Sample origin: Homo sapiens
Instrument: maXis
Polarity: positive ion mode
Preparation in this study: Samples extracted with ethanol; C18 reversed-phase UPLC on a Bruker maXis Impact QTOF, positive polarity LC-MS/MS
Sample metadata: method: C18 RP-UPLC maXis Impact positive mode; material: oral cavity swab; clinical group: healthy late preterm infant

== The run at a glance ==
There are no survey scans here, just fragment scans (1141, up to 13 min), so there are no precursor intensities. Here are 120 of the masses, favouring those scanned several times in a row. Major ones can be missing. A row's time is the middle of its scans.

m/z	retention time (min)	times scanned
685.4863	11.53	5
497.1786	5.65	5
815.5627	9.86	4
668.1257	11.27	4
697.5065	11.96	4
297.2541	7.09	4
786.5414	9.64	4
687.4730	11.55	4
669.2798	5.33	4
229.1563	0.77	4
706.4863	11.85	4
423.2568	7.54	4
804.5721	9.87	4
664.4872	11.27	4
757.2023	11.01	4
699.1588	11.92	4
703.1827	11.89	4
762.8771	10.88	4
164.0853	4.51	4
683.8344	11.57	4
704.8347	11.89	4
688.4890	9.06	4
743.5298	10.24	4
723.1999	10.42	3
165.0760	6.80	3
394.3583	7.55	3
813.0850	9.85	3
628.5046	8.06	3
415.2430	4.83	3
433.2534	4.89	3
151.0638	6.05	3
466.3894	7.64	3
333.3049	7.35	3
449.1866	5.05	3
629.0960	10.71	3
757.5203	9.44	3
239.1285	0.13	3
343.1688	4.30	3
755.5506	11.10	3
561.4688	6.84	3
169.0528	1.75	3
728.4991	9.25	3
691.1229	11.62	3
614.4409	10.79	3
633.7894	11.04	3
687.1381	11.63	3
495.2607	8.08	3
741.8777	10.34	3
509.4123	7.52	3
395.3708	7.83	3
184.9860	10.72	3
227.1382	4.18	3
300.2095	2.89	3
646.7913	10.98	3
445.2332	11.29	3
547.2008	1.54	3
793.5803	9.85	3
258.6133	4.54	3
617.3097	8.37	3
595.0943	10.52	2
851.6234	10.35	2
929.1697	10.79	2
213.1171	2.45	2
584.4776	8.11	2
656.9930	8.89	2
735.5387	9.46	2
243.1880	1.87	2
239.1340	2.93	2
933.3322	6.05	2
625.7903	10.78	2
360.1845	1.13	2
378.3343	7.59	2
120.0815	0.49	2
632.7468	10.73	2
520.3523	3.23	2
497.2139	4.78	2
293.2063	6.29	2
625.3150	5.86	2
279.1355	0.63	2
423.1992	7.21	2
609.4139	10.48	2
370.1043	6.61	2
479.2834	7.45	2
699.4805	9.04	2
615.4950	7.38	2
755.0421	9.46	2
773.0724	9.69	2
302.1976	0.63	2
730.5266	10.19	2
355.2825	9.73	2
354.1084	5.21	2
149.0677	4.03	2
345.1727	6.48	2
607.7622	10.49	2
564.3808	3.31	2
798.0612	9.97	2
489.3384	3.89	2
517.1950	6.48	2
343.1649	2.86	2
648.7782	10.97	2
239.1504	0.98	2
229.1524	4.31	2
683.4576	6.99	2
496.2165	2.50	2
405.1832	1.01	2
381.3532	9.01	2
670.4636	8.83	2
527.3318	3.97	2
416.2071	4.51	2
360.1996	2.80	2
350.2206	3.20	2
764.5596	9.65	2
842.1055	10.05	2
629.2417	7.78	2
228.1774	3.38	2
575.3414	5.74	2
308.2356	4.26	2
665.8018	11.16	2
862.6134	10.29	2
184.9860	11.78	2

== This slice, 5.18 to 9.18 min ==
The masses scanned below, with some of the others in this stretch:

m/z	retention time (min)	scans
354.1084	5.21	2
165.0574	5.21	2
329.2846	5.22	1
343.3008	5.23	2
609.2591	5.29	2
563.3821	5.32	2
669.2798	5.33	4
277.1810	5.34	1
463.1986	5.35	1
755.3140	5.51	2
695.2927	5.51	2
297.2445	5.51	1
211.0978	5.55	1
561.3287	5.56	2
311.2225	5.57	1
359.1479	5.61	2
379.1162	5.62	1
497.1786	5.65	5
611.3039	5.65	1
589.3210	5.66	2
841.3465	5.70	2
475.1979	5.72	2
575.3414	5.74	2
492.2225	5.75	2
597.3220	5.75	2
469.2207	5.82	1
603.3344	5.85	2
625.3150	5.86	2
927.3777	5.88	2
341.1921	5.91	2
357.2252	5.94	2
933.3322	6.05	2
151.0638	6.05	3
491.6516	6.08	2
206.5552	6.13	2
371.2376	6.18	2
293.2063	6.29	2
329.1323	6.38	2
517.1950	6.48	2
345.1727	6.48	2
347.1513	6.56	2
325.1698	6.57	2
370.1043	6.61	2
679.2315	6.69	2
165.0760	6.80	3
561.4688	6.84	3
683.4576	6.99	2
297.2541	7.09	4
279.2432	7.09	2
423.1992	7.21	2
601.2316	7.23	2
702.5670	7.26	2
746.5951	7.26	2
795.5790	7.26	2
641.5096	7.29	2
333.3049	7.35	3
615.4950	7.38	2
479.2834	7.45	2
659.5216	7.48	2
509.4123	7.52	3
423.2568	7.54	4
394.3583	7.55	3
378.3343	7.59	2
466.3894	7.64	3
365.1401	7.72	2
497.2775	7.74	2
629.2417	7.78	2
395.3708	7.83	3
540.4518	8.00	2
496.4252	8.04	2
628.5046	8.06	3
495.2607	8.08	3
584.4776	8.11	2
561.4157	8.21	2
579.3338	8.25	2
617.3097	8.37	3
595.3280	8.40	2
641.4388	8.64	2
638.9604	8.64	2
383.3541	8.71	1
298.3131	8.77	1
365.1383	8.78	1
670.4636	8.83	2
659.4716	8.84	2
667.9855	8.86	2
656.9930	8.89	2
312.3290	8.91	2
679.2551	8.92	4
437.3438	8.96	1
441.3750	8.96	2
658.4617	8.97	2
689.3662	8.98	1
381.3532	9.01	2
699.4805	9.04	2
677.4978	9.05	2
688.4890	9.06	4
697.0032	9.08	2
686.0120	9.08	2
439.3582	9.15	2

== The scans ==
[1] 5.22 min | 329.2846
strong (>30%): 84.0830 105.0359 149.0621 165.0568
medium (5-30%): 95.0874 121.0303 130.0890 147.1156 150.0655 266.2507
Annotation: Small ions: 130.0890 C6H12NO2+, 95.0874 C7H11+, 84.0830 C5H10N+.

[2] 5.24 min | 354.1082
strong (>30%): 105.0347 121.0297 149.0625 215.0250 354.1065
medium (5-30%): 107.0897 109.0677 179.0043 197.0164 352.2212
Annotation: Candidate ion formulas, none certain: C16H18F2N3O2S+ 0.86. Top candidate: [M+H]+ of C16H17F2N3O2S. If C16H18F2N3O2S+: peaks explained: 197.0164 C8H3F2N2O2+, 121.0297 C7H5O2+, 109.0677 C4H10FO2+.

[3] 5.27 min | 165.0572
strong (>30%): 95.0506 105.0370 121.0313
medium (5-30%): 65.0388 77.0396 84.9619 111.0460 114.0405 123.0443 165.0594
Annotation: Ion formula C9H9O3+; adduct and structure open. Some main peaks are unassigned, so the spectrum may be mixed.

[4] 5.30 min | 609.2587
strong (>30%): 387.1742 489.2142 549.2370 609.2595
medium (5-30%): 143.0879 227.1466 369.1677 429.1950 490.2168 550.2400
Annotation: C28H42NaO13+; most likely C28H42O13 as [M+Na]+. No structure assigned. This scan alone may not settle the call.
Fragment ions:
- 143.0879 = C11H11+
- 227.1466 = C16H19O+
- 369.1677 = C20H26NaO5+
- 429.1950 = C22H30NaO7+ (C6H12O6 lost)
- 609.2595 = C28H42NaO13+ precursor

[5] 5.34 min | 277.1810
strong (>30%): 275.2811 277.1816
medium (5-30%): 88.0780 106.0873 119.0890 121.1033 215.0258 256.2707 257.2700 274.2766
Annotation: Ion formula C15H26NaO3+; adduct and structure open. Some main peaks are unassigned, so the spectrum may be mixed.

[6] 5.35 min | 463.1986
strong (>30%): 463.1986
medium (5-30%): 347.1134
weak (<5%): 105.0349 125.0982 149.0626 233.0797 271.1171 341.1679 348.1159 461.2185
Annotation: Ion formula probably C22H32NaO9+. This scan alone may not settle the call.
Fragment ions:
- 105.0349 = C7H5O+
- 125.0982 = C8H13O+
- 347.1134 = C16H20NaO7+ (C6H12O2 lost)
- 463.1986 = C22H32NaO9+ precursor

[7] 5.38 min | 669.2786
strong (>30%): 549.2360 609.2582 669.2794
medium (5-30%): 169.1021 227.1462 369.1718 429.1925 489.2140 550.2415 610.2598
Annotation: C30H46NaO15+; most likely C30H46O15 as [M+Na]+. No structure assigned. This scan alone may not settle the call.
Fragment ions:
- 169.1021 = C13H13+
- 227.1462 = C16H19O+
- 369.1718 = C20H26NaO5+
- 429.1925 = C22H30NaO7+
- 489.2140 = C24H34NaO9+ (C6H12O6 lost)
- 669.2794 = C30H46NaO15+ precursor

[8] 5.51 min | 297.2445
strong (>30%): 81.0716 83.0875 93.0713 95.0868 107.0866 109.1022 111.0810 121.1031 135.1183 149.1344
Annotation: A weak lead: FA 18:2;O, C18H32O3, [M+H]+.
Fragment ions:
- 81.0716 = C6H9+
- 83.0875 = C6H11+
- 93.0713 = C7H9+
- 95.0868 = C7H11+
- 107.0866 = C8H11+ (C10H22O3 lost)
- 109.1022 = C8H13+ (C10H20O3 lost)
- 111.0810 = C7H11O+ (C11H22O2 lost)
- 121.1031 = C9H13+ (C9H20O3 lost)
- 135.1183 = C10H15+ (C8H18O3 lost)
- 149.1344 = C11H17+ (C7H16O3 lost)

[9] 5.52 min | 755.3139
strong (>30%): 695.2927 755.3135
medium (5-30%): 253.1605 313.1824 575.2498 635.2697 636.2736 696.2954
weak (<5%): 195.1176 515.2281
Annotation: Neutral losses: C2H4O2 to 695.2927, C6H12O6 to 575.2498.

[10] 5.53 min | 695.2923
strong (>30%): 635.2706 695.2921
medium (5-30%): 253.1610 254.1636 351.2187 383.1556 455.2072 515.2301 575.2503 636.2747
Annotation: Ion formula probably C32H48NaO15+.
Fragment ions:
- 253.1610 = C18H21O+
- 455.2072 = C24H32NaO7+
- 515.2301 = C26H36NaO9+ (C6H12O6 lost)
- 635.2706 = C30H44NaO13+ (C2H4O2 lost)
- 695.2921 = C32H48NaO15+ precursor

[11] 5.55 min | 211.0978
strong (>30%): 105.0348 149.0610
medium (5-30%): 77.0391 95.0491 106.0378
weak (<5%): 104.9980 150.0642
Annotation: [M+H]+ of C11H14O4, probably 2-(2-Hydroxyethoxy)ethyl benzoate, O=C(OCCOCCO)c1ccccc1.
Structure candidates for C11H14O4 [M+H]+, most likely first:
- 2-(2-Hydroxyethoxy)ethyl benzoate, O=C(OCCOCCO)c1ccccc1 0.75
- none of these 0.25
Fragment ions:
- 77.0391 = C6H5+ phenyl
- 95.0491 = C6H7O+ (C5H8O3 lost)
- 105.0348 = C7H5O+ benzoyl
- 149.0610 = C9H9O2+ (C2H6O2 lost)

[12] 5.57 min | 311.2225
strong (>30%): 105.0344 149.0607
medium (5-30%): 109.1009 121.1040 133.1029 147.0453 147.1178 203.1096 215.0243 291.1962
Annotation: Ion formula probably C18H31O4+.
Fragment ions:
- 105.0344 = C7H5O+
- 109.1009 = C8H13+
- 133.1029 = C10H13+ (C8H18O4 lost)
- 147.0453 = C9H7O2+
- 147.1178 = C11H15+ (C7H16O4 lost)
- 149.0607 = C9H9O2+

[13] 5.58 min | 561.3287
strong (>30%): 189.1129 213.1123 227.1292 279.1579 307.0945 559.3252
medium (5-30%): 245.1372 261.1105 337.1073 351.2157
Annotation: Ion formula C28H49O11+; adduct and structure open. This scan alone may not settle the call.
Fragment ions:
- 189.1129 = C9H17O4+
- 213.1123 = C11H17O4+
- 227.1292 = C12H19O4+
- 245.1372 = C12H21O5+
- 279.1579 = C16H23O4+
- 351.2157 = C20H31O5+

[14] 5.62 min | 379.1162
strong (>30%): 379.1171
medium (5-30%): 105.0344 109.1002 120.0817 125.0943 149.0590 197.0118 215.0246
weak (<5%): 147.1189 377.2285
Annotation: Candidate ion formulas, none certain: C14H23N2O8S+ 0.14.

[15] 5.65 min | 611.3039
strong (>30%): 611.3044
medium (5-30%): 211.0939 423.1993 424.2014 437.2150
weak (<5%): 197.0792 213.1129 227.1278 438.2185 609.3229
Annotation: Ion formula probably C29H48NaO12+.
Fragment ions:
- 197.0792 = C8H14NaO4+
- 211.0939 = C9H16NaO4+
- 611.3044 = C29H48NaO12+ precursor

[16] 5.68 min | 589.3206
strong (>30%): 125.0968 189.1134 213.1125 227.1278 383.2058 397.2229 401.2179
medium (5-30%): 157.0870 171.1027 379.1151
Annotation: Ion formula probably C29H49O12+.
Fragment ions:
- 125.0968 = C8H13O+
- 157.0870 = C8H13O3+
- 171.1027 = C9H15O3+
- 189.1134 = C9H17O4+
- 213.1125 = C11H17O4+
- 227.1278 = C12H19O4+
- 383.2058 = C20H31O7+
- 397.2229 = C21H33O7+ (C8H16O5 lost)
- 401.2179 = C20H33O8+ (C9H16O4 lost)

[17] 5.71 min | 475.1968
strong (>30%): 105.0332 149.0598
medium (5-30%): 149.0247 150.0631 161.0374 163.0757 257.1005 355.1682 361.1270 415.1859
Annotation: C25H31O9+; most likely C25H30O9 as [M+H]+. No structure assigned. This ion alone may not settle the call.
Fragment ions:
- 105.0332 = C7H5O+
- 149.0247 = C8H5O3+
- 149.0598 = C9H9O2+
- 163.0757 = C10H11O2+
- 257.1005 = C19H13O+
- 361.1270 = C19H21O7+ (C6H10O2 lost)

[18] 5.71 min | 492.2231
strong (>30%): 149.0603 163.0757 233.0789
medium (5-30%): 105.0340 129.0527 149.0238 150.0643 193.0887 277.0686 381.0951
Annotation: Elutes with scan 17, and together they fit one molecule, C25H30O9, as [M+H]+ there and [M+NH4]+ here. That would make the ion C25H34NO9+.
Fragment ions:
- 105.0340 = C7H5O+
- 149.0238 = C8H5O3+
- 149.0603 = C9H9O2+
- 163.0757 = C10H11O2+
- 193.0887 = C11H13O3+

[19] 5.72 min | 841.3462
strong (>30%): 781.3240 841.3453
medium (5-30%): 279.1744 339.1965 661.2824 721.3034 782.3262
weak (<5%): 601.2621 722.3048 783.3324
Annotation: Neutral losses: C2H4O2 to 781.3240, C6H12O6 to 661.2824.

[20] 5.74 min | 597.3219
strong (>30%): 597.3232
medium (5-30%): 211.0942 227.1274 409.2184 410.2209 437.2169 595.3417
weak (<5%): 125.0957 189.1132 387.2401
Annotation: Ion formula probably C29H50NaO11+.
Fragment ions:
- 189.1132 = C9H17O4+
- 211.0942 = C9H16NaO4+
- 409.2184 = C20H34NaO7+ (C9H16O4 lost)
- 437.2169 = C21H34NaO8+ (C8H16O3 lost)
- 597.3232 = C29H50NaO11+ precursor

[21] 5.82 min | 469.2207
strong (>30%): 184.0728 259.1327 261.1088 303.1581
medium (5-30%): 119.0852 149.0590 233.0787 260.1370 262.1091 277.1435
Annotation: Candidate ion formulas, none certain: C25H34NaO7+ 0.11.

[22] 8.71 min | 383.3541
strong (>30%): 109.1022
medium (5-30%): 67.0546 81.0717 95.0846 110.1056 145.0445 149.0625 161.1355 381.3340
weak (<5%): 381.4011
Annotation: C24H47O3+; most likely C24H46O3 as [M+H]+. No structure assigned.
Fragment ions:
- 67.0546 = C5H7+
- 81.0717 = C6H9+
- 95.0846 = C7H11+
- 109.1022 = C8H13+

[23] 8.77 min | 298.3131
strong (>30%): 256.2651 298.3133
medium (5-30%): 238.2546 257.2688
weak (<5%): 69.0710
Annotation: C19H40NO+; most likely C19H39NO as [M+H]+. No structure assigned. This scan alone may not settle the call.
Structure candidates for C19H39NO [M+H]+, most likely first:
- Hexadecanoic acid propylamide, CCCCCCCCCCCCCCCC(=O)NCCC 0.35
- Palmitoylisopropylamide, CCCCCCCCCCCCCCCC(=O)NC(C)C 0.04
- none of these 0.61
Fragment ions:
- 238.2546 = C16H32N+ (C3H8O lost)
- 256.2651 = C16H34NO+ (C3H6 lost)
- 298.3133 = C19H40NO+ precursor

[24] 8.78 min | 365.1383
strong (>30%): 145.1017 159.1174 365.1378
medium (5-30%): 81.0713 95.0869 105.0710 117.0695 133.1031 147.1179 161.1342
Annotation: Ion formula probably C22H21O5+.
Fragment ions:
- 81.0713 = C6H9+
- 95.0869 = C7H11+
- 105.0710 = C8H9+
- 117.0695 = C9H9+
- 133.1031 = C10H13+
- 145.1017 = C11H13+
- 147.1179 = C11H15+
- 159.1174 = C12H15+
- 365.1378 = C22H21O5+ precursor

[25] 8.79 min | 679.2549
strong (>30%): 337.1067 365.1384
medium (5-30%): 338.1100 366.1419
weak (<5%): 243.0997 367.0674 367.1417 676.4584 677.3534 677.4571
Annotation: Candidate ion formulas, none certain: C40H39O10+ 0.21.

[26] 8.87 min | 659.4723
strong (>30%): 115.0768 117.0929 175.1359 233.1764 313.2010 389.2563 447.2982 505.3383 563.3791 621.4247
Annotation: Candidate ion formulas, none certain: C36H67O10+ 0.31.

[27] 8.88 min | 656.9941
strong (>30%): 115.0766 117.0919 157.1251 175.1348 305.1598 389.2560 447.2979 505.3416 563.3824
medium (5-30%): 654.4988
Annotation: Small ions: 157.1251 C9H17O2+.

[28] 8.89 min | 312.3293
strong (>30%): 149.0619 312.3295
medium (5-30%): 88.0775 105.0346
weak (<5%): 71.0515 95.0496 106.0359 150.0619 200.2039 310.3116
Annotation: Ion formula C20H42NO+; adduct and structure open. This scan alone may not settle the call.

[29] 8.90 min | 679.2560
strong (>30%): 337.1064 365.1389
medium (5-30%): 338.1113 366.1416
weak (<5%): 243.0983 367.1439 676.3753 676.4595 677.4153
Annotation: Candidate ion formulas, none certain: C40H39O10+ 0.18.

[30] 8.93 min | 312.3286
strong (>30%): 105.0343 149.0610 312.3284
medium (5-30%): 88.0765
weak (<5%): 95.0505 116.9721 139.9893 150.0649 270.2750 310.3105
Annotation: Ion formula C20H42NO+; adduct and structure open. This scan alone may not settle the call.

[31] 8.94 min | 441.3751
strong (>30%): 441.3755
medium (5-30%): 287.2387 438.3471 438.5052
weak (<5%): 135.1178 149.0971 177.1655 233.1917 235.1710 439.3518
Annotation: [M+H]+ of C30H48O2, probably 11-oxo-alpha-amyrin, CC1CCC2(C)CCC3(C)C(=CC(=O)C4C5(C)CCC(O)C(C)(C)C5CCC43C)C2C1C. Class: Prenol lipids.
Structure candidates for C30H48O2 [M+H]+, most likely first:
- 11-oxo-alpha-amyrin, CC1CCC2(C)CCC3(C)C(=CC(=O)C4C5(C)CCC(O)C(C)(C)C5CCC43C)C2C1C 0.70
- 11-oxo-beta-amyrin, CC1(C)CCC2(C)CCC3(C)C(=CC(=O)C4C5(C)CCC(O)C(C)(C)C5CCC43C)C2C1 0.16
- none of these 0.14
Fragment ions:
- 135.1178 = C10H15+
- 149.0971 = C10H13O+
- 177.1655 = C13H21+
- 233.1917 = C16H25O+
- 235.1710 = C15H23O2+
- 287.2387 = C20H31O+ (C10H18O lost)
- 441.3755 = C30H49O2+ precursor

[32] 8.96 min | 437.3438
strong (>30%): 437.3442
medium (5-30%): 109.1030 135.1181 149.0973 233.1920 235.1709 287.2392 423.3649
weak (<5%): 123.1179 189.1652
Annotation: Ion formula C30H45O2+; adduct and structure open. This scan alone may not settle the call.
Structure candidates for C30H44O2 [M+H]+, most likely first:
- CC1CCC2(C)CCC3(C)C(=CC(=O)C4C5(C)C=CC(=O)C(C)(C)C5CCC43C)C2C1C (in silico) 0.08
- CC1(C)CCC2(C)CCC3(C)C(=CC(=O)C4C5(C)C=CC(=O)C(C)(C)C5CCC43C)C2C1 (in silico) 0.05
- none of these 0.87
Fragment ions:
- 109.1030 = C8H13+
- 123.1179 = C9H15+
- 135.1181 = C10H15+
- 149.0973 = C10H13O+
- 189.1652 = C14H21+
- 233.1920 = C16H25O+
- 235.1709 = C15H23O2+
- 287.2392 = C20H31O+ (C10H14O lost)
- 437.3442 = C30H45O2+ precursor

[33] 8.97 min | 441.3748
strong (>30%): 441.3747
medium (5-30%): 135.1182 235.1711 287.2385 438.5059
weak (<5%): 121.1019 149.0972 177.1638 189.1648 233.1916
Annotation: [M+H]+ of C30H48O2; probably 11-oxo-alpha-amyrin, CC1CCC2(C)CCC3(C)C(=CC(=O)C4C5(C)CCC(O)C(C)(C)C5CCC43C)C2C1C or a near isomer. This scan alone may not settle the call.
Structure candidates for C30H48O2 [M+H]+, most likely first:
- 11-oxo-alpha-amyrin, CC1CCC2(C)CCC3(C)C(=CC(=O)C4C5(C)CCC(O)C(C)(C)C5CCC43C)C2C1C 0.47
- 11-oxo-beta-amyrin, CC1(C)CCC2(C)CCC3(C)C(=CC(=O)C4C5(C)CCC(O)C(C)(C)C5CCC43C)C2C1 0.20
- none of these 0.33
Fragment ions:
- 121.1019 = C9H13+
- 135.1182 = C10H15+
- 149.0972 = C10H13O+
- 177.1638 = C13H21+
- 189.1648 = C14H21+
- 233.1916 = C16H25O+
- 235.1711 = C15H23O2+
- 287.2385 = C20H31O+ (C10H18O lost)
- 441.3747 = C30H49O2+ precursor

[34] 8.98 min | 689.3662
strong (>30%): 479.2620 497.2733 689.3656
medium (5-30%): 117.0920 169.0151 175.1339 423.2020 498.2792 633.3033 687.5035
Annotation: Neutral losses: C4H8 to 633.3033.

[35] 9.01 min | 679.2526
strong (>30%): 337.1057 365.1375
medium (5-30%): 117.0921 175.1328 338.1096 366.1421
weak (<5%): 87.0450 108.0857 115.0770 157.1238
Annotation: Candidate ion formulas, none certain: C40H39O10+ 0.18.

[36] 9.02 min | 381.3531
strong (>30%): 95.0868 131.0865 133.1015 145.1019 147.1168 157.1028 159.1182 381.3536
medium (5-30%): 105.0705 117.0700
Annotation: C28H45+; most likely C28H48O2 as [M+H-2H2O]+. No structure assigned.
Fragment ions:
- 95.0868 = C7H11+
- 105.0705 = C8H9+
- 117.0700 = C9H9+
- 131.0865 = C10H11+
- 133.1015 = C10H13+
- 145.1019 = C11H13+
- 147.1168 = C11H15+
- 157.1028 = C12H13+
- 159.1182 = C12H15+
- 381.3536 = C28H45+ precursor

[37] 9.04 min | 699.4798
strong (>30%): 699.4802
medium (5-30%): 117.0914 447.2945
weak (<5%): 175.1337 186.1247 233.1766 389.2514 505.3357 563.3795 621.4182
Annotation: A weak lead: PC 30:4, C38H68NO8P, [M+H]+. The selected precursor is its M+1 isotope peak.

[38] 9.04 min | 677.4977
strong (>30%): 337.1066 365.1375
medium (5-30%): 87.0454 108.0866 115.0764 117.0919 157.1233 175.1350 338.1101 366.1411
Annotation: Small ions: 87.0454 C4H7O2+. Candidate ion formulas, none certain: C38H70NaO8+ 0.08.

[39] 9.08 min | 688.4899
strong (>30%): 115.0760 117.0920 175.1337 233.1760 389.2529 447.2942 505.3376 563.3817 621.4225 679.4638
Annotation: No annotation.

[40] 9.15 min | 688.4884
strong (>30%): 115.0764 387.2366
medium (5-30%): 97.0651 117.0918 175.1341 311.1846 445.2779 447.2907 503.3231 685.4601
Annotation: Not annotated.

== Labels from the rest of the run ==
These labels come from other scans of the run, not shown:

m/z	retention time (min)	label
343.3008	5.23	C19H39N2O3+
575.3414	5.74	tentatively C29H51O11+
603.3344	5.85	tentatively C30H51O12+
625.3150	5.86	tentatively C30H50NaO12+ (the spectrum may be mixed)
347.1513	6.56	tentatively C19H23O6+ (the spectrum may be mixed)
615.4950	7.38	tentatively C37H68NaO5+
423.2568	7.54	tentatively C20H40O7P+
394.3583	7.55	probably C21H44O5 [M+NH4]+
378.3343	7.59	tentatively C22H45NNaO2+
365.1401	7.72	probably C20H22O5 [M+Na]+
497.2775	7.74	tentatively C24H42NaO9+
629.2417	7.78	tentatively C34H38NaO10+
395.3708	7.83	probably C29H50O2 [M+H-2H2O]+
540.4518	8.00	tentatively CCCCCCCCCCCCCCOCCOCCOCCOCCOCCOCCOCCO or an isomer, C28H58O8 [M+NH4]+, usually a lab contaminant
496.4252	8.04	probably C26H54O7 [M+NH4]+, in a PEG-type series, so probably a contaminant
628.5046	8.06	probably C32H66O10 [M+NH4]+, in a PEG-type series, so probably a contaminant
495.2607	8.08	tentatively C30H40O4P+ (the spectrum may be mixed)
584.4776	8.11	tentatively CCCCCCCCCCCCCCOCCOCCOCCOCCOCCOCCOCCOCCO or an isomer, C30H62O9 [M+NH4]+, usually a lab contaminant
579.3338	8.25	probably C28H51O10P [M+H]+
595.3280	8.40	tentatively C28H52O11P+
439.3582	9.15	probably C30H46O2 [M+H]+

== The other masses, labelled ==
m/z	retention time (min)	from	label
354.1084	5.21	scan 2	unlabelled
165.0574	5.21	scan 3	probably C9H9O3+ (the spectrum may be mixed)
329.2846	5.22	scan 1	unlabelled
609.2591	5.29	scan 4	probably C28H42O13 [M+Na]+
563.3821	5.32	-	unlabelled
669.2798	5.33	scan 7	probably C30H46O15 [M+Na]+
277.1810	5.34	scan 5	probably C15H26NaO3+ (the spectrum may be mixed)
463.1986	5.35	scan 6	tentatively C22H32NaO9+
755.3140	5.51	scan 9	unlabelled
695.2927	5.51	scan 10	tentatively C32H48NaO15+
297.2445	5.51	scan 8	tentatively FA 18:2;O, C18H32O3 [M+H]+
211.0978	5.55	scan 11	likely 2-(2-Hydroxyethoxy)ethyl benzoate, C11H14O4 [M+H]+, usually a lab contaminant
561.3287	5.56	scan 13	probably C28H49O11+
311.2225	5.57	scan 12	tentatively C18H31O4+
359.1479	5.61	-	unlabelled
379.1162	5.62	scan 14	unlabelled
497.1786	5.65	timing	probably [M+Na]+ of the molecule that gives 475.1979 (C25H30O9)
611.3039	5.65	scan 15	tentatively C29H48NaO12+
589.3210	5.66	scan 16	tentatively C29H49O12+
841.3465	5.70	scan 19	unlabelled
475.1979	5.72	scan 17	probably C25H30O9 [M+H]+
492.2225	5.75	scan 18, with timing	probably [M+NH4]+ of the molecule that gives 475.1979 (C25H30O9)
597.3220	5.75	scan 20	tentatively C29H50NaO11+
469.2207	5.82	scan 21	unlabelled
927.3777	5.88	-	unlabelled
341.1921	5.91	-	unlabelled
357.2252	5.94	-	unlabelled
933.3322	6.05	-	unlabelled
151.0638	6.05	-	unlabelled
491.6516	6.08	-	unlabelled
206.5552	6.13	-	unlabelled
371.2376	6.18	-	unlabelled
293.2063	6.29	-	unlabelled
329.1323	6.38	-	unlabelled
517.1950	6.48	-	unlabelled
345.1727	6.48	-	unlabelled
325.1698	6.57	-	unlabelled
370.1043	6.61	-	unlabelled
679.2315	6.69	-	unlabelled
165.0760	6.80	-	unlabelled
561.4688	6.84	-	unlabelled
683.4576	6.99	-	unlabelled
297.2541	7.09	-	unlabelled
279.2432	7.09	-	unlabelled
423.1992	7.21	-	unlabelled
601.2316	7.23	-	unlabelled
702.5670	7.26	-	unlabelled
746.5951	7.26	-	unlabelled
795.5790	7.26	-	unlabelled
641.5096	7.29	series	probably an ethoxylated polymer, in a series 44.026 Da apart in neutral mass
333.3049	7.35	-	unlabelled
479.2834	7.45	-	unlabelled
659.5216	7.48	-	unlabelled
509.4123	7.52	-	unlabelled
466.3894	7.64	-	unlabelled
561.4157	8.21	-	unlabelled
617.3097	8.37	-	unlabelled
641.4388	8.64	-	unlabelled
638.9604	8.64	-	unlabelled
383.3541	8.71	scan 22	probably C24H46O3 [M+H]+
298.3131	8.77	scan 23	probably C19H39NO [M+H]+
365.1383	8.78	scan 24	tentatively C22H21O5+
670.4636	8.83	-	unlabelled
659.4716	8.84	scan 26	unlabelled
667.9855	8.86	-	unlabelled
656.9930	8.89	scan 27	unlabelled
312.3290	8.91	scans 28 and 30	probably C20H42NO+
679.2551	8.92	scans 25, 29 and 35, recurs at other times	unlabelled (perhaps background, or a peak's tail)
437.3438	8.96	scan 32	probably C30H45O2+
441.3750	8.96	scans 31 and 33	likely 11-oxo-alpha-amyrin, C30H48O2 [M+H]+
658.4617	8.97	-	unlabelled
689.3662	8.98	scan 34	unlabelled
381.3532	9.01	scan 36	probably C28H48O2 [M+H-2H2O]+
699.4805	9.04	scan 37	perhaps an isotope peak of C38H69NO8P+
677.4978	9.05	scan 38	unlabelled
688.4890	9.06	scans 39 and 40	unlabelled
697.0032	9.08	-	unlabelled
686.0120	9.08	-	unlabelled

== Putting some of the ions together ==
- At 5.72 min, 3 masses probably come from one molecule, C25H30O9: 475.1979 [M+H]+, 497.1786 [M+Na]+ and 492.2225 [M+NH4]+.